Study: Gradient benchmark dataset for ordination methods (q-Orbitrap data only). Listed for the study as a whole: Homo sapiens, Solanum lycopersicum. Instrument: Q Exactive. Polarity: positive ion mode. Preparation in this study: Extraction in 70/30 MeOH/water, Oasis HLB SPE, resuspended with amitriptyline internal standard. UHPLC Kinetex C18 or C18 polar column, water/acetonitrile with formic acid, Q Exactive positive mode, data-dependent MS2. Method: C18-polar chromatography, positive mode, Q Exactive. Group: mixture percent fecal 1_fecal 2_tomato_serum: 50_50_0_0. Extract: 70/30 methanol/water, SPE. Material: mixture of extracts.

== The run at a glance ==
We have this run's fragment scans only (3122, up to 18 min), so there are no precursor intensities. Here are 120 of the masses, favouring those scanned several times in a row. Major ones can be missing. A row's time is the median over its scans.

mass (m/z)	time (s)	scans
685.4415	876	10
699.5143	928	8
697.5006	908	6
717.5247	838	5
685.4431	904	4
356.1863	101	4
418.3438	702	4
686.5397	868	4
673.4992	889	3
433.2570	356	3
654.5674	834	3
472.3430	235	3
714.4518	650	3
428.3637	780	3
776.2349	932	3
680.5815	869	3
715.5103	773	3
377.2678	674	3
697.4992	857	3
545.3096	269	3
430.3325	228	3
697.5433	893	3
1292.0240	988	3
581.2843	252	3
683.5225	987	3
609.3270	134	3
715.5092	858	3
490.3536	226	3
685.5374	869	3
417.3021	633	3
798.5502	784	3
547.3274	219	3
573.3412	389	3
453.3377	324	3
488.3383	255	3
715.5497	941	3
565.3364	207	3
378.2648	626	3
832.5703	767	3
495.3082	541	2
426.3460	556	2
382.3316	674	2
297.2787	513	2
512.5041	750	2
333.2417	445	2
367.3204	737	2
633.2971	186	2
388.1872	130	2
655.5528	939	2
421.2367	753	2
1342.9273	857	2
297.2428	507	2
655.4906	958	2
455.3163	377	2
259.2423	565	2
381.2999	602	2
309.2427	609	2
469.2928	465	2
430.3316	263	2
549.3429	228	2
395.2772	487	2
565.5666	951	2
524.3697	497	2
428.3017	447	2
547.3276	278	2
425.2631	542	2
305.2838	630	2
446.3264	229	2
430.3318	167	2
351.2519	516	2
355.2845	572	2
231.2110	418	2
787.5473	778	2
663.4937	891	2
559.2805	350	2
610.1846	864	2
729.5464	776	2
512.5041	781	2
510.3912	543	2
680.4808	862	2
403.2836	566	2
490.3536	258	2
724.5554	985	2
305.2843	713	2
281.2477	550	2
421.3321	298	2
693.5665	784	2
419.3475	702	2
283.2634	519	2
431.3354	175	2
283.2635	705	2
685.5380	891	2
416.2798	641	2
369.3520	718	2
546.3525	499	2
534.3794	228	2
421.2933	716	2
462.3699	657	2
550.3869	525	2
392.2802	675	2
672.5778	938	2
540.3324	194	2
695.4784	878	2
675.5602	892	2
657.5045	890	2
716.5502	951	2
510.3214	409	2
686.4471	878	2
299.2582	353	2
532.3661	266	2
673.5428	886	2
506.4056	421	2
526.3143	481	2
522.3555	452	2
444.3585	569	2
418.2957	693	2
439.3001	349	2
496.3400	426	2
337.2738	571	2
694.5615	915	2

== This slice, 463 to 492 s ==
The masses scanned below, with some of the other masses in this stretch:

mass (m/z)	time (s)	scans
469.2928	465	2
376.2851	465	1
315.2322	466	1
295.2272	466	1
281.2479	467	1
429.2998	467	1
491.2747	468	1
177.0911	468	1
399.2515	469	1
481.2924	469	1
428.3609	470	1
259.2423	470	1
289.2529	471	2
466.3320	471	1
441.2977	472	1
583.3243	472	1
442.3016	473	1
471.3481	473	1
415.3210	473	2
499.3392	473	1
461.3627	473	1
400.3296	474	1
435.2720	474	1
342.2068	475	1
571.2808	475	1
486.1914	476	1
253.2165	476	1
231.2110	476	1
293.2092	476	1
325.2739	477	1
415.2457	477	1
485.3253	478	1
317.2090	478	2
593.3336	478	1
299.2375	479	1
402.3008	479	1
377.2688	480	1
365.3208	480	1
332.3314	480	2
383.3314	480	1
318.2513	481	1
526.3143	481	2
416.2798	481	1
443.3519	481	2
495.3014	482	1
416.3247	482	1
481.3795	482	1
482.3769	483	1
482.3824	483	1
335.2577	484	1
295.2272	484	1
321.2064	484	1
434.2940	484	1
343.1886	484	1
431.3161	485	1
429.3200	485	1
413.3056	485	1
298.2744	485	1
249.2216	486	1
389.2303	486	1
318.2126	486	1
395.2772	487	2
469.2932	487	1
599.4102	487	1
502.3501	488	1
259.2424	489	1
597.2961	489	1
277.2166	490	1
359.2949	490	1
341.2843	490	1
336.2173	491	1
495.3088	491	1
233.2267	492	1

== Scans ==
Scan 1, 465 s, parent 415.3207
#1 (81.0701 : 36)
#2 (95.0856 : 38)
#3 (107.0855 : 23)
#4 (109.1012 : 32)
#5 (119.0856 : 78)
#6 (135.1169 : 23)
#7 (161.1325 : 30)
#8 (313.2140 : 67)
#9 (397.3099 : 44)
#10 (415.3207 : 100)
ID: Composition C27H43O3+; not identified further. (p = 0.98). Class: Steroids and steroid derivatives. A better scan would help confirm this.
Possible structures (probability):
CC(CCCC(C)C1CCC2C3=CC=C4CC(O)CCC4(C)C3CCC21C)C(=O)O as [M+H]+ 6%
trihydroxycholestanoic acid, CC(CCCC(C)C1CCC2C3C(O)CC4CC(O)CCC4(C)C3CC(O)C12C)C(=O)O as [M+H-2H2O]+ 4%
none of these 90%
Fragment ions:
415.3207 precursor
397.3099 C27H41O2+
161.1325 C12H17+
119.0856 C9H11+
109.1012 C8H13+
107.0855 C8H11+
95.0856 C7H11+
81.0701 C6H9+

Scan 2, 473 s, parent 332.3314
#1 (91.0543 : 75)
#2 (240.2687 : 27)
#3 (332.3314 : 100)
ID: Benzyl-dimethyl-tetradecylammonium, CCCCCCCCCCCCCC[N+](C)(C)Cc1ccccc1 or a close isomer (C23H42N, [M]+). (p = 0.99).
Fragment ions:
332.3314 precursor
240.2687 C16H34N+
91.0543 C7H7+

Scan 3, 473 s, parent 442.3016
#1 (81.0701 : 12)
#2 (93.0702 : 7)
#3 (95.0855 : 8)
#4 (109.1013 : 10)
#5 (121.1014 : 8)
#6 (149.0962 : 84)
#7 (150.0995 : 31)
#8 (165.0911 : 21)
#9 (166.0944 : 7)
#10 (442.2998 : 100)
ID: [M+Na]+ of C26H42O4; best candidate, uncertain: Maxacalcitol, C=C1C(=CC=C2CCCC3(C)C2CCC3C(C)OCCC(C)(C)O)CC(O)CC1O. What was isolated is the M+1 isotope of that ion. (p = 0.51)

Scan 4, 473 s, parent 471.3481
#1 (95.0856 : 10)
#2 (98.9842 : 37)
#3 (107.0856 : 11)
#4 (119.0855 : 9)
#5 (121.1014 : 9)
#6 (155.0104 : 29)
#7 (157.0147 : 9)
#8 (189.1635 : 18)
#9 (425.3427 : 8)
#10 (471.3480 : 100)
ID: Composition C30H47O4+; not identified further. (p = 1.00).
Fragment ions:
471.3480 precursor
425.3427 C29H45O2+
189.1635 C14H21+
119.0855 C9H11+
107.0856 C8H11+
95.0856 C7H11+

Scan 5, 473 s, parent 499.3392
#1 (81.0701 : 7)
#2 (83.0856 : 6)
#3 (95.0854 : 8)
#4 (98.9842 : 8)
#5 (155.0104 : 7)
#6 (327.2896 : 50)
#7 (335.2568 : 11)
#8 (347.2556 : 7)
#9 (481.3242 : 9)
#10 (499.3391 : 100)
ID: Tentative formulas, best first: C29H48NaO5+ 0.27; C24H52O8P+ 0.12. Small ions: 95.0854 C7H11+, 83.0856 C6H11+, 81.0701 C6H9+.

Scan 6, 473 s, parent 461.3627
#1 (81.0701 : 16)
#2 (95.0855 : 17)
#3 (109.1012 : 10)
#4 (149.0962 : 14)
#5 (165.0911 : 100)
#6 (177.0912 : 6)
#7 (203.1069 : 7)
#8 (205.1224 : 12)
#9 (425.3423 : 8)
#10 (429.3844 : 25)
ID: Composition C29H49O4+; not identified further. (p = 1.00).
Fragment ions:
425.3423 C29H45O2+
205.1224 C13H17O2+
203.1069 C13H15O2+
177.0912 C11H13O2+
165.0911 C10H13O2+
149.0962 C10H13O+
109.1012 C8H13+
95.0855 C7H11+
81.0701 C6H9+

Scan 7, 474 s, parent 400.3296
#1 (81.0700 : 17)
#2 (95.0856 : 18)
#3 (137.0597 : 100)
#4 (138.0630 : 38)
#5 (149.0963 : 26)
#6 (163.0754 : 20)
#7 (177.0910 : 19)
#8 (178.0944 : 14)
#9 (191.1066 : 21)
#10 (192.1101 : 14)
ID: Likely formula C27H42O2 ([M+H]+, ion C27H43O2+). What was isolated is the M+1 isotope of that ion. (p = 0.70)

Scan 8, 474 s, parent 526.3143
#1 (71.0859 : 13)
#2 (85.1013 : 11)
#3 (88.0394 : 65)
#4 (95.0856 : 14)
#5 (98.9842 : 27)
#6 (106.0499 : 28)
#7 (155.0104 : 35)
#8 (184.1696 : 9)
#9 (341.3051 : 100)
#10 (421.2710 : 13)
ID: Lipid LPS 18:0 (C24H48NO9P, [M+H]+); chains and positions are not fixed. (p = 0.93).
Fragment ions:
421.2710 C21H42O6P+
341.3051 C21H41O3+
184.1696 C11H22NO+
155.0104 C3H8O5P+
106.0499 C3H8NO3+
98.9842 H4O4P+
95.0856 C7H11+
88.0394 C3H6NO2+
85.1013 C6H13+
71.0859 C5H11+

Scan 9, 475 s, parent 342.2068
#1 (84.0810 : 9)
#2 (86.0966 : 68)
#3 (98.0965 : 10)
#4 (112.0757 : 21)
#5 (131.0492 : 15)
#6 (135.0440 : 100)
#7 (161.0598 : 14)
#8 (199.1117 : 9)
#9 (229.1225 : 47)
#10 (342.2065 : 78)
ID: Composition C21H28NO3+; not identified further. (p = 1.00). Class: Benzodioxoles.
Fragment ions:
342.2065 precursor
229.1225 C15H17O2+
199.1117 C14H15O+
161.0598 C10H9O2+
135.0440 C8H7O2+
131.0492 C9H7O+
112.0757 C6H10NO+
98.0965 C6H12N+
86.0966 C5H12N+
84.0810 C5H10N+

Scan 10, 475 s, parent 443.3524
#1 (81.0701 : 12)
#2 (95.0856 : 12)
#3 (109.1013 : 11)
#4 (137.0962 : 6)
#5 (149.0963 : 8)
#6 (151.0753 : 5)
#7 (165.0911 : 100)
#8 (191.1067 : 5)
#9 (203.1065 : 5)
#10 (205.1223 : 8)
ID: Composition C29H47O3+; not identified further. (p = 1.00). Class: Prenol lipids.
Fragment ions:
205.1223 C13H17O2+
203.1065 C13H15O2+
191.1067 C12H15O2+
165.0911 C10H13O2+
151.0753 C9H11O2+
149.0963 C10H13O+
137.0962 C9H13O+
109.1013 C8H13+
95.0856 C7H11+
81.0701 C6H9+

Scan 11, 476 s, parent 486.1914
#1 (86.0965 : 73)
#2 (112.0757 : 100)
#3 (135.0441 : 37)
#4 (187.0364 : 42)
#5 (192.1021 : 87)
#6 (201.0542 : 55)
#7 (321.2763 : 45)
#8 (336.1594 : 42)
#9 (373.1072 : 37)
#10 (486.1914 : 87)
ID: Tentative composition C29H28NO6+. (p = 0.53).
Fragment ions:
486.1914 precursor
373.1072 C23H17O5+
336.1594 C21H22NO3+
201.0542 C12H9O3+
192.1021 C11H14NO2+
135.0441 C8H7O2+
112.0757 C6H10NO+
86.0965 C5H12N+

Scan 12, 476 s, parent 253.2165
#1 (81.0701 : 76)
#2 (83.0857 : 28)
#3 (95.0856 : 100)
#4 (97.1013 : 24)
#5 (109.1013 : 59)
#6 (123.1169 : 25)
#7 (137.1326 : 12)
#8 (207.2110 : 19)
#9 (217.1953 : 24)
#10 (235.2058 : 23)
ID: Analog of FA 20:2; mass difference -56.0626, -C4H8. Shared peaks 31, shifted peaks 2. So [M+H]+ of C16H28O2. Suggests C4H8 fewer (shorter chain).
Fragment ions:
235.2058 C16H27O+
217.1953 C16H25+
137.1326 C10H17+
123.1169 C9H15+
109.1013 C8H13+
97.1013 C7H13+
95.0856 C7H11+
83.0857 C6H11+
81.0701 C6H9+

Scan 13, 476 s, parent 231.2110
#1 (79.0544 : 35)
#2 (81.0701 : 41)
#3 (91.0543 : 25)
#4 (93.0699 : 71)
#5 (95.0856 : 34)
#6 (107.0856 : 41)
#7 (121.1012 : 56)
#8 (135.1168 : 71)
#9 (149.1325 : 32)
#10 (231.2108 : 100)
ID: Composition C17H27+; not identified further. (p = 1.00).
Possible structures for C17H28O [M+H-H2O]+ (probability):
OC1(C2CCC3CCCCC3C2)C2CCCCC21 7%
8-(cyclohepten-1-yl)spiro[4.5]decan-8-ol, OC1(C2=CCCCCC2)CCC2(CCCC2)CC1 5%
di(cycloocten-1-yl)methanol, OC(C1=CCCCCCC1)C1=CCCCCCC1 4%
none of these 84%
Fragment ions:
231.2108 precursor
149.1325 C11H17+
107.0856 C8H11+
95.0856 C7H11+
93.0699 C7H9+
91.0543 C7H7+
81.0701 C6H9+
79.0544 C6H7+

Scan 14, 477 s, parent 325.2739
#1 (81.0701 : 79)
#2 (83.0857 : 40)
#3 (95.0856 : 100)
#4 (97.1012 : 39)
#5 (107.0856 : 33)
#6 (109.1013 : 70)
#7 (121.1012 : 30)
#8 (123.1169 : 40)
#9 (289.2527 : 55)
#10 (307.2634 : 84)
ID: Composition C20H37O3+; not identified further. (p = 1.00).
Fragment ions:
307.2634 C20H35O2+
289.2527 C20H33O+
123.1169 C9H15+
109.1013 C8H13+
107.0856 C8H11+
97.1012 C7H13+
95.0856 C7H11+
83.0857 C6H11+
81.0701 C6H9+

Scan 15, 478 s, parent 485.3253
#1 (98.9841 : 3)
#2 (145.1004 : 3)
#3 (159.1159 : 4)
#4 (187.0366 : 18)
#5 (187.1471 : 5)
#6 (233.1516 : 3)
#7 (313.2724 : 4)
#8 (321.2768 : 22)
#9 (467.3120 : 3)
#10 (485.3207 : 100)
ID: Unassigned.

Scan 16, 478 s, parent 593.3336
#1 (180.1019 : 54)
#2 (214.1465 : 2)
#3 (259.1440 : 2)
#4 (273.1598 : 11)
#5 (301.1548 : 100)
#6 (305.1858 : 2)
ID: Composition C33H45N4O6+; not identified further. (p = 0.92).
Fragment ions:
301.1548 C17H21N2O3+
273.1598 C16H21N2O2+
180.1019 C10H14NO2+

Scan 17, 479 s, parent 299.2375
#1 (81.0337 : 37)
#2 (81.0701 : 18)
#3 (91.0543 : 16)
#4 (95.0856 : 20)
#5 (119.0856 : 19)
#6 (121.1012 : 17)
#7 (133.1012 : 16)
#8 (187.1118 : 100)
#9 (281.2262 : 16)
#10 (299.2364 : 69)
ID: Composition C21H31O+; not identified further. (p = 0.97).
Fragment ions:
299.2364 precursor
281.2262 C21H29+
187.1118 C13H15O+
133.1012 C10H13+
119.0856 C9H11+
95.0856 C7H11+
91.0543 C7H7+
81.0701 C6H9+
81.0337 C5H5O+

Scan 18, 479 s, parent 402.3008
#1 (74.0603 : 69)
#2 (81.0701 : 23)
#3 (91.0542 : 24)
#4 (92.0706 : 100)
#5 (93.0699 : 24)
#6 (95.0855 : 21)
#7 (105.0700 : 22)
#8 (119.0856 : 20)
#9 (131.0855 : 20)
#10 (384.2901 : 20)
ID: Composition C25H40NO3+; not identified further. (p = 1.00).
Fragment ions:
384.2901 C25H38NO2+
131.0855 C10H11+
119.0856 C9H11+
105.0700 C8H9+
95.0855 C7H11+
93.0699 C7H9+
92.0706 C3H10NO2+
91.0542 C7H7+
81.0701 C6H9+
74.0603 C3H8NO+

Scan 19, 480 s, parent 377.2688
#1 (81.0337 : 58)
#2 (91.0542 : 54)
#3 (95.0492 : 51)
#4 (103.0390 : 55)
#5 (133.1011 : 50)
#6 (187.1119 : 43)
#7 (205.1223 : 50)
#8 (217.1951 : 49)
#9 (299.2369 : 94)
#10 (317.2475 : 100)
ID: Composition C23H37O4+; not identified further. (p = 0.99).
Fragment ions:
317.2475 C21H33O2+
299.2369 C21H31O+
217.1951 C16H25+
205.1223 C13H17O2+
187.1119 C13H15O+
133.1011 C10H13+
103.0390 C4H7O3+
95.0492 C6H7O+
91.0542 C7H7+
81.0337 C5H5O+

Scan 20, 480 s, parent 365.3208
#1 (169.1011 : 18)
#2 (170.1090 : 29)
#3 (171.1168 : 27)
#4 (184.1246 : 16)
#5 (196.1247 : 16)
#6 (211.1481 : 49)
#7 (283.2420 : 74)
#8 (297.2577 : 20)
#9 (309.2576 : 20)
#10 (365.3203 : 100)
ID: Tentative composition C27H41+. (p = 0.75).
Fragment ions:
365.3203 precursor
309.2576 C23H33+
297.2577 C22H33+
283.2420 C21H31+
211.1481 C16H19+
196.1247 C15H16+•
184.1246 C14H16+•
171.1168 C13H15+
170.1090 C13H14+•
169.1011 C13H13+

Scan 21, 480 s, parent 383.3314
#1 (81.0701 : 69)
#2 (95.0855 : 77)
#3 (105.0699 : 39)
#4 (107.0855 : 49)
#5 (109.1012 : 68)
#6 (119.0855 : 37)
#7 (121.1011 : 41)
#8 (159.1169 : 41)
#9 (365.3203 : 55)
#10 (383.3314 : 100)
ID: Composition C27H43O+; not identified further. (p = 1.00).
Possible structures (probability):
7-dehydrodesmosterol, CC(C)=CCCC(C)C1CCC2C3=CC=C4CC(O)CCC4(C)C3CCC21C as [M+H]+ 18%
cholesta-5,24Z-dien-3beta,27-diol, CC(=CCCC(C)C1CCC2C3CC=C4CC(O)CCC4(C)C3CCC12C)CO as [M+H-H2O]+ 4%
none of these 78%
Fragment ions:
383.3314 precursor
365.3203 C27H41+
159.1169 C12H15+
119.0855 C9H11+
109.1012 C8H13+
107.0855 C8H11+
105.0699 C8H9+
95.0855 C7H11+
81.0701 C6H9+

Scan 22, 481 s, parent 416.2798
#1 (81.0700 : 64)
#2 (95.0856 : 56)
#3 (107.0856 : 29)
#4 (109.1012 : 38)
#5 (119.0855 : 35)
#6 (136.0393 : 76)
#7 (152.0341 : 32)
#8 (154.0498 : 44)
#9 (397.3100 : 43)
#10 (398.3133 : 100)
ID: Tentative composition C25H38NO4+. The call may need more than this one scan. (p = 0.53).
Possible structures for C25H37NO4 [M+H]+ (probability):
CC1CC(C)C2C(C=CC(C3(C)OC3C)C2C(=O)C2=C(O)C(C(C)C)N(C)C2=O)C1 10%
none of these 90%
Fragment ions:
154.0498 C7H8NO3+
152.0341 C7H6NO3+
136.0393 C7H6NO2+
119.0855 C9H11+
109.1012 C8H13+
107.0856 C8H11+
95.0856 C7H11+
81.0700 C6H9+

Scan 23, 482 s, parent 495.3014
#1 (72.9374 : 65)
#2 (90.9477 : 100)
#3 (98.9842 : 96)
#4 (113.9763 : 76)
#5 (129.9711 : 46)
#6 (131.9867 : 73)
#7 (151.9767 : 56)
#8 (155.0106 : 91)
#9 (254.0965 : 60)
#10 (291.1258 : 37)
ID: Not annotated.

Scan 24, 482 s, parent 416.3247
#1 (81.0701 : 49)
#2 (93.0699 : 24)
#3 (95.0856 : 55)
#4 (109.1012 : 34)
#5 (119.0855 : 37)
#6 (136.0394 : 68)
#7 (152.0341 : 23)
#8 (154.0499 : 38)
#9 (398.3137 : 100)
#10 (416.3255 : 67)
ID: Tentative composition C27H43O3+. What was isolated is the M+1 isotope of that ion. (p = 0.71)

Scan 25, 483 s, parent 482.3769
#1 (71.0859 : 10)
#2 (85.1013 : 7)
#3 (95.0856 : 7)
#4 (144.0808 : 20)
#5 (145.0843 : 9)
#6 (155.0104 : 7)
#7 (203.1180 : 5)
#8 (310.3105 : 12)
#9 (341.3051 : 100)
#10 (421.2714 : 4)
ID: Small ions: 144.0808 C10H10N+, 95.0856 C7H11+, 85.1013 C6H13+, 71.0859 C5H11+.

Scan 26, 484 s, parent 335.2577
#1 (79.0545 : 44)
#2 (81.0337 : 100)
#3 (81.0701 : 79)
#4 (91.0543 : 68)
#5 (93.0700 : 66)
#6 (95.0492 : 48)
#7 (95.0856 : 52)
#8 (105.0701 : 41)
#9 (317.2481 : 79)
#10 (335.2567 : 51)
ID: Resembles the [M+H]+ spectrum of 14-(hydroxymethyl)-5,9-dimethyltetracyclo[11.2.1.0,.0,]hexadecan-5-ol (CC1(O)CCCC2(C)C1CCC13CC(CO)C(CCC12)C3, m/z 293.2475); the precursor differs by +C2H2O. 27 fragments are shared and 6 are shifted. Formula C21H34O3, [M+H]+. The scaffold is a hypothesis.
Fragment ions:
335.2567 precursor
105.0701 C8H9+
95.0856 C7H11+
95.0492 C6H7O+
93.0700 C7H9+
91.0543 C7H7+
81.0701 C6H9+
81.0337 C5H5O+
79.0545 C6H7+

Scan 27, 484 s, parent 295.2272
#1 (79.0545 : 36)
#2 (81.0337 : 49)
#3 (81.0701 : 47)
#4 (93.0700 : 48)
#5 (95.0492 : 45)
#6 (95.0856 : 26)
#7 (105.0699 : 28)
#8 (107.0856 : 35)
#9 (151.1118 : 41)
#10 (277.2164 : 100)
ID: Composition C18H31O3+; not identified further. (p = 1.00).
Fragment ions:
277.2164 C18H29O2+
151.1118 C10H15O+
107.0856 C8H11+
105.0699 C8H9+
95.0856 C7H11+
95.0492 C6H7O+
93.0700 C7H9+
81.0701 C6H9+
81.0337 C5H5O+
79.0545 C6H7+

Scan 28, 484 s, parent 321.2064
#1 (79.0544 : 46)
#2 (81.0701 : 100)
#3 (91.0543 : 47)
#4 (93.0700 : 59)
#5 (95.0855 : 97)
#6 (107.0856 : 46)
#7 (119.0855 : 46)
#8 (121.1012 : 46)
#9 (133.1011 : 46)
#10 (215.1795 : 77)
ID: Composition C19H29O4+; not identified further. (p = 1.00).
Fragment ions:
215.1795 C16H23+
133.1011 C10H13+
119.0855 C9H11+
107.0856 C8H11+
95.0855 C7H11+
93.0700 C7H9+
91.0543 C7H7+
81.0701 C6H9+
79.0544 C6H7+

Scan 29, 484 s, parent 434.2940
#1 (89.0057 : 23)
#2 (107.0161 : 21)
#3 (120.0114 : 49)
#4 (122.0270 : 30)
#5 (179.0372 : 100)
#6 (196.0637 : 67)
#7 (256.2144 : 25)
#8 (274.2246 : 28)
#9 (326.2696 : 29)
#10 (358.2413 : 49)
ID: Likely formula C22H43NO5S ([M+H]+, ion C22H44NO5S+). (p = 0.96).
Possible structures for C22H43NO5S [M+H]+ (probability):
CCCCCCCCCCCCCCCC(=O)NC(CSCC(O)CO)C(=O)O 50%
CCCCCCCCCCCCCCCC(=O)NC(CSC(CO)CO)C(=O)O 9%
none of these 41%
Fragment ions:
358.2413 C19H36NO3S+
326.2696 C19H36NO3+
196.0637 C6H14NO4S+
179.0372 C6H11O4S+
122.0270 C3H8NO2S+
120.0114 C3H6NO2S+
107.0161 C3H7O2S+
89.0057 C3H5OS+

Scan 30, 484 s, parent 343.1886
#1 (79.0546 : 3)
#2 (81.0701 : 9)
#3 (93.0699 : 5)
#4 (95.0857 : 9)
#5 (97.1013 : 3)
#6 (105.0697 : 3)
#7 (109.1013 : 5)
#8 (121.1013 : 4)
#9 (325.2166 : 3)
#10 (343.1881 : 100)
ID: Composition C19H28NaO4+; not identified further. Another ion of the same compound would help confirm this. (p = 0.97).
Fragment ions:
343.1881 precursor
109.1013 C8H13+
105.0697 C8H9+
97.1013 C7H13+
95.0857 C7H11+
93.0699 C7H9+
81.0701 C6H9+
79.0546 C6H7+

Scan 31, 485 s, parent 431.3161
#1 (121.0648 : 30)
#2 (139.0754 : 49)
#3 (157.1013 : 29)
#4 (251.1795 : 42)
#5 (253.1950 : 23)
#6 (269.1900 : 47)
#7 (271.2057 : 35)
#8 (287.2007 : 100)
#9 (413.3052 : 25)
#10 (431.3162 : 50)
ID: Formula C27H42O4, ion [M+H]+. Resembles Ruscogenin (C12C(CC3C4CC=C5CC(O)CC(O)C5(C)C4CCC31C)OC1(CCC(C)CO1)C2C) but not peak for peak; possibly an isomer. Ambiguous: Hecogenin (CC1CCC2(OC1)OC1CC3C4CCC5CC(O)CCC5(C)C4CC(=O)C3(C)C1C2C) fits too.
Fragment ions:
431.3162 precursor
287.2007 C19H27O2+
269.1900 C19H25O+
157.1013 C12H13+
139.0754 C8H11O2+
121.0648 C8H9O+

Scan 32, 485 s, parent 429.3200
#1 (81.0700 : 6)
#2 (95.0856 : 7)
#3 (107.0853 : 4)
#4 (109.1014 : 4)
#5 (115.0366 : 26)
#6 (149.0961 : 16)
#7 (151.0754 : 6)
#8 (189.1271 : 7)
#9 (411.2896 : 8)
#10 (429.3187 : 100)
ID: Tentative composition C22H46NaO6+. A better scan would help confirm this. (p = 0.65).
Fragment ions:
429.3187 precursor
189.1271 C13H17O+
151.0754 C9H11O2+
149.0961 C10H13O+
115.0366 C3H8NaO3+
109.1014 C8H13+
107.0853 C8H11+
95.0856 C7H11+
81.0700 C6H9+

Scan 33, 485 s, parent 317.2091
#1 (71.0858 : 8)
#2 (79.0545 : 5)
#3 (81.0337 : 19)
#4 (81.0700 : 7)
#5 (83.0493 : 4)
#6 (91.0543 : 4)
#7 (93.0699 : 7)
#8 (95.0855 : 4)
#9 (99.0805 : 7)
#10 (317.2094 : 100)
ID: Likely formula C18H30O3 ([M+Na]+, ion C18H30NaO3+). (p = 0.87).
Fragment ions:
317.2094 precursor
99.0805 C6H11O+
95.0855 C7H11+
93.0699 C7H9+
91.0543 C7H7+
83.0493 C5H7O+
81.0700 C6H9+
81.0337 C5H5O+
79.0545 C6H7+
71.0858 C5H11+

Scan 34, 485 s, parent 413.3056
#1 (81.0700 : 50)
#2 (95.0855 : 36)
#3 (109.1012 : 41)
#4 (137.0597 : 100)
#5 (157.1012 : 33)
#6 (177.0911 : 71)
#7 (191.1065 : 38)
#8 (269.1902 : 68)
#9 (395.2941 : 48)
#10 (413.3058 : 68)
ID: Composition C27H41O3+; not identified further. (p = 1.00).
Fragment ions:
413.3058 precursor
395.2941 C27H39O2+
269.1902 C19H25O+
191.1065 C12H15O2+
177.0911 C11H13O2+
157.1012 C12H13+
137.0597 C8H9O2+
109.1012 C8H13+
95.0855 C7H11+
81.0700 C6H9+

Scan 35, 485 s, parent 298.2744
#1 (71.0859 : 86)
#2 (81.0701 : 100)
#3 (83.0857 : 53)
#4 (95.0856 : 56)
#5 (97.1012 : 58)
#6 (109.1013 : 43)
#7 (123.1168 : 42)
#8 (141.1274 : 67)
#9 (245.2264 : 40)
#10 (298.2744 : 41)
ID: Composition C18H36NO2+; not identified further. (p = 1.00).
Fragment ions:
298.2744 precursor
245.2264 C18H29+
141.1274 C9H17O+
123.1168 C9H15+
109.1013 C8H13+
97.1012 C7H13+
95.0856 C7H11+
83.0857 C6H11+
81.0701 C6H9+
71.0859 C5H11+

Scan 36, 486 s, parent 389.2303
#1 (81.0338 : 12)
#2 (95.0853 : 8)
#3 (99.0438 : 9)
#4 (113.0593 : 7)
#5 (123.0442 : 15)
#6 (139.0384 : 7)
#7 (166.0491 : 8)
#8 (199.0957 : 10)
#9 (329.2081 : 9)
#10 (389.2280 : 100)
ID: Tentative composition C21H34NaO5+. (p = 0.77).
Fragment ions:
389.2280 precursor
329.2081 C19H30NaO3+
199.0957 C10H15O4+
139.0384 C7H7O3+
123.0442 C7H7O2+
113.0593 C6H9O2+
99.0438 C5H7O2+
95.0853 C7H11+
81.0338 C5H5O+

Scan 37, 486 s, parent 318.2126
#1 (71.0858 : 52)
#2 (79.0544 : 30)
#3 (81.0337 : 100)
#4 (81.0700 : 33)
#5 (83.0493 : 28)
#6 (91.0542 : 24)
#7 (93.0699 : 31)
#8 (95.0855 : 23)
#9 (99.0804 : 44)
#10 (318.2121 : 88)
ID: Likely formula C18H30O3 ([M+Na]+, ion C18H30NaO3+). What was isolated is the M+1 isotope of that ion. (p = 0.79)

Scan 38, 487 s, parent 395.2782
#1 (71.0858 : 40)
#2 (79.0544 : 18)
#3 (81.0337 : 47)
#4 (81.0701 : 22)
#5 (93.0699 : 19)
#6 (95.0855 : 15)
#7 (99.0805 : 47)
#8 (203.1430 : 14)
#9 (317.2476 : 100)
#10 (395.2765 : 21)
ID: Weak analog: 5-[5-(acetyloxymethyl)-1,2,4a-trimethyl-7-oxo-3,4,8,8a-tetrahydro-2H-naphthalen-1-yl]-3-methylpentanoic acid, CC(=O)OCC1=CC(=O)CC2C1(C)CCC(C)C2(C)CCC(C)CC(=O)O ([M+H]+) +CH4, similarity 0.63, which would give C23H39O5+. Small ions: 99.0805 C6H11O+, 95.0855 C7H11+, 93.0699 C7H9+, 81.0701 C6H9+, 81.0337 C5H5O+, 79.0544 C6H7+, 71.0858 C5H11+.

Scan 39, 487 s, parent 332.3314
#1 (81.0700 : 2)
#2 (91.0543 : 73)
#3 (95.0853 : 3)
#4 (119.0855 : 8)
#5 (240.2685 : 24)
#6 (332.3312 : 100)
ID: Composition C23H42N+; not identified further. (p = 1.00). Class: Benzene and substituted derivatives.
Fragment ions:
332.3312 precursor
240.2685 C16H34N+
119.0855 C9H11+
95.0853 C7H11+
91.0543 C7H7+

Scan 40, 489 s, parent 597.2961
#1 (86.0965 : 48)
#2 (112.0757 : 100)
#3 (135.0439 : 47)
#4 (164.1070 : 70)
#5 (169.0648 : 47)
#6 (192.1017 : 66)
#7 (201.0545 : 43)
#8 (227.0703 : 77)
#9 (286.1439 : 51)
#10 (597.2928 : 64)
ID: Likely formula C36H40N2O6 ([M+H]+, ion C36H41N2O6+). (p = 0.98). Class: Benzodioxoles.
Fragment ions:
597.2928 precursor
286.1439 C17H20NO3+
227.0703 C14H11O3+
201.0545 C12H9O3+
192.1017 C11H14NO2+
169.0648 C12H9O+
164.1070 C10H14NO+
135.0439 C8H7O2+
112.0757 C6H10NO+
86.0965 C5H12N+

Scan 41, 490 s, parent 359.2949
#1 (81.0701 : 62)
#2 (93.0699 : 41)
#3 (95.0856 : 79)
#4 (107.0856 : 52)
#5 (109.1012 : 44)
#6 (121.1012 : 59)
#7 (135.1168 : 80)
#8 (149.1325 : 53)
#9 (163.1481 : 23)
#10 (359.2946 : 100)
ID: Putatively Lithocholic acid (C24H40O3, [M+H-H2O]+): CC(CCC(=O)O)C1CCC2C3CCC4CC(O)CCC4(C)C3CCC12C.
Fragment ions:
359.2946 precursor
163.1481 C12H19+
149.1325 C11H17+
109.1012 C8H13+
107.0856 C8H11+
95.0856 C7H11+
93.0699 C7H9+
81.0701 C6H9+

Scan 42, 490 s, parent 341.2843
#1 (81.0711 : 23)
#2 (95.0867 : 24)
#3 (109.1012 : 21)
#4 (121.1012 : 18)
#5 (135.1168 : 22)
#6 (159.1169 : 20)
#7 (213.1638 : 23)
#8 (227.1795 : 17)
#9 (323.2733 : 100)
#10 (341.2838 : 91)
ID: Comes out with scan 41, and the two masses fit one molecule, C24H40O3, as [M+H-H2O]+ there and [M+H-2H2O]+ here. So this ion is probably C24H37O+.
Possible structures (probability):
CC(CCC=O)C1CCC2C3CCC4CC(O)CCC4(C)C3=CCC12C as [M+H-H2O]+ 4%
CC(=O)CCCC1CCC2C3CC=C4CC(O)CCC4(C)C3CCC12C as [M+H-H2O]+ 3%
Lithocholic acid, CC(CCC(=O)O)C1CCC2C3CCC4CC(O)CCC4(C)C3CCC12C as [M+H-2H2O]+ 3%
none of these 90%
Fragment ions:
341.2838 precursor
323.2733 C24H35+
227.1795 C17H23+
213.1638 C16H21+
159.1169 C12H15+
109.1012 C8H13+

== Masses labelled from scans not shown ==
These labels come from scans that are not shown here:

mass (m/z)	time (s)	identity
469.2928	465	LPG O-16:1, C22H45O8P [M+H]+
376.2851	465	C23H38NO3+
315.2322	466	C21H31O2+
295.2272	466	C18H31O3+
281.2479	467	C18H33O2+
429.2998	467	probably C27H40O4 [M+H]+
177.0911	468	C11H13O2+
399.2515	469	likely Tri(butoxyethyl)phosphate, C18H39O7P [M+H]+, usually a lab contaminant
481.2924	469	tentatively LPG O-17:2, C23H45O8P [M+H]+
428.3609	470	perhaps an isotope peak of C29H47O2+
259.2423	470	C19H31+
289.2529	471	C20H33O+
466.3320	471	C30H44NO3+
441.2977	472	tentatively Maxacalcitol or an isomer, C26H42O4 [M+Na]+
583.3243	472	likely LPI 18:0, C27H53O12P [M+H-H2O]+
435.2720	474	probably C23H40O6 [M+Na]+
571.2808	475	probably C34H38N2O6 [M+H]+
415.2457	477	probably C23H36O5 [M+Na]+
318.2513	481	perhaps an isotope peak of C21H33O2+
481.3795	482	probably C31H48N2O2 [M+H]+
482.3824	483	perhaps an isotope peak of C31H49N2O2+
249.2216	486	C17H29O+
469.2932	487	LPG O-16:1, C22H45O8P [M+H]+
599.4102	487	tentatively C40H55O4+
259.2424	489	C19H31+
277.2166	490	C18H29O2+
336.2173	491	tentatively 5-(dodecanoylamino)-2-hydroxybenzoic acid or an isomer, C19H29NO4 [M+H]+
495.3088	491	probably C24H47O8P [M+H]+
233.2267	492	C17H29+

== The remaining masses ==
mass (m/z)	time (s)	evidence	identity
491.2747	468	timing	probably [M+Na]+ of the molecule that gives 469.2928 (LPG O-16:1)
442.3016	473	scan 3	perhaps an isotope peak of C26H42NaO4+
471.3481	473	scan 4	C30H47O4+
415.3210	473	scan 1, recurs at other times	probably C27H43O3+ (perhaps background, or a peak's tail)
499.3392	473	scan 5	unassigned
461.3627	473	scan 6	C29H49O4+
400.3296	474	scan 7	perhaps an isotope peak of C27H43O2+
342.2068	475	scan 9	C21H28NO3+
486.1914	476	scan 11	tentatively C29H28NO6+
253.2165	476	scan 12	probably C16H28O2 [M+H]+
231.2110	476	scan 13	C17H27+
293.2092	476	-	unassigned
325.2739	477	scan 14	C20H37O3+
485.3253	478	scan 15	unassigned
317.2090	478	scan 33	probably C18H30O3 [M+Na]+
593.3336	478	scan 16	C33H45N4O6+
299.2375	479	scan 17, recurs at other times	C21H31O+ (perhaps background, or a peak's tail)
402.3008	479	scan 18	C25H40NO3+
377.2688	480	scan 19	C23H37O4+
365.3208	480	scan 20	tentatively C27H41+
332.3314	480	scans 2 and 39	Benzyl-dimethyl-tetradecylammonium or an isomer, C23H42N [M]+, usually a lab contaminant
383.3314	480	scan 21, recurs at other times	C27H43O+ (perhaps background, or a peak's tail)
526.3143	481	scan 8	LPS 18:0, C24H48NO9P [M+H]+
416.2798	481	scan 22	tentatively C25H38NO4+
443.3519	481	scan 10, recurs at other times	C29H47O3+ (perhaps background, or a peak's tail)
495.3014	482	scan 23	unassigned
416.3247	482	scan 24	perhaps an isotope peak of C27H43O3+
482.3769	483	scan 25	unassigned
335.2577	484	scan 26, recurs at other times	probably C21H34O3 [M+H]+ (perhaps background, or a peak's tail)
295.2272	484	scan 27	C18H31O3+
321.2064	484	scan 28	C19H29O4+
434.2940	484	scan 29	probably C22H43NO5S [M+H]+
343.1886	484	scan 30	probably C19H28NaO4+
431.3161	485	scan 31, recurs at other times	tentatively Ruscogenin or an isomer, C27H42O4 [M+H]+ (perhaps background, or a peak's tail)
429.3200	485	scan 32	tentatively C22H46NaO6+
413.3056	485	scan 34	C27H41O3+
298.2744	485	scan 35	C18H36NO2+
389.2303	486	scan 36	tentatively C21H34NaO5+
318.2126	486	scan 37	perhaps an isotope peak of C18H30NaO3+
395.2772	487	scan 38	unassigned
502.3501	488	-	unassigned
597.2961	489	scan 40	probably C36H40N2O6 [M+H]+
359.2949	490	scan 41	putatively Lithocholic acid, C24H40O3 [M+H-H2O]+
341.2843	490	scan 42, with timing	probably [M+H-2H2O]+ of the molecule that gives 359.2949 (putatively Lithocholic acid)

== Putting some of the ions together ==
- At 465 s, 2 masses probably come from one molecule, LPG O-16:1 (C22H45O8P): 469.2928 [M+H]+ and 491.2747 [M+Na]+.
- At 490 s, 2 masses probably come from one molecule, putatively Lithocholic acid (C24H40O3): 359.2949 [M+H-H2O]+ and 341.2843 [M+H-2H2O]+.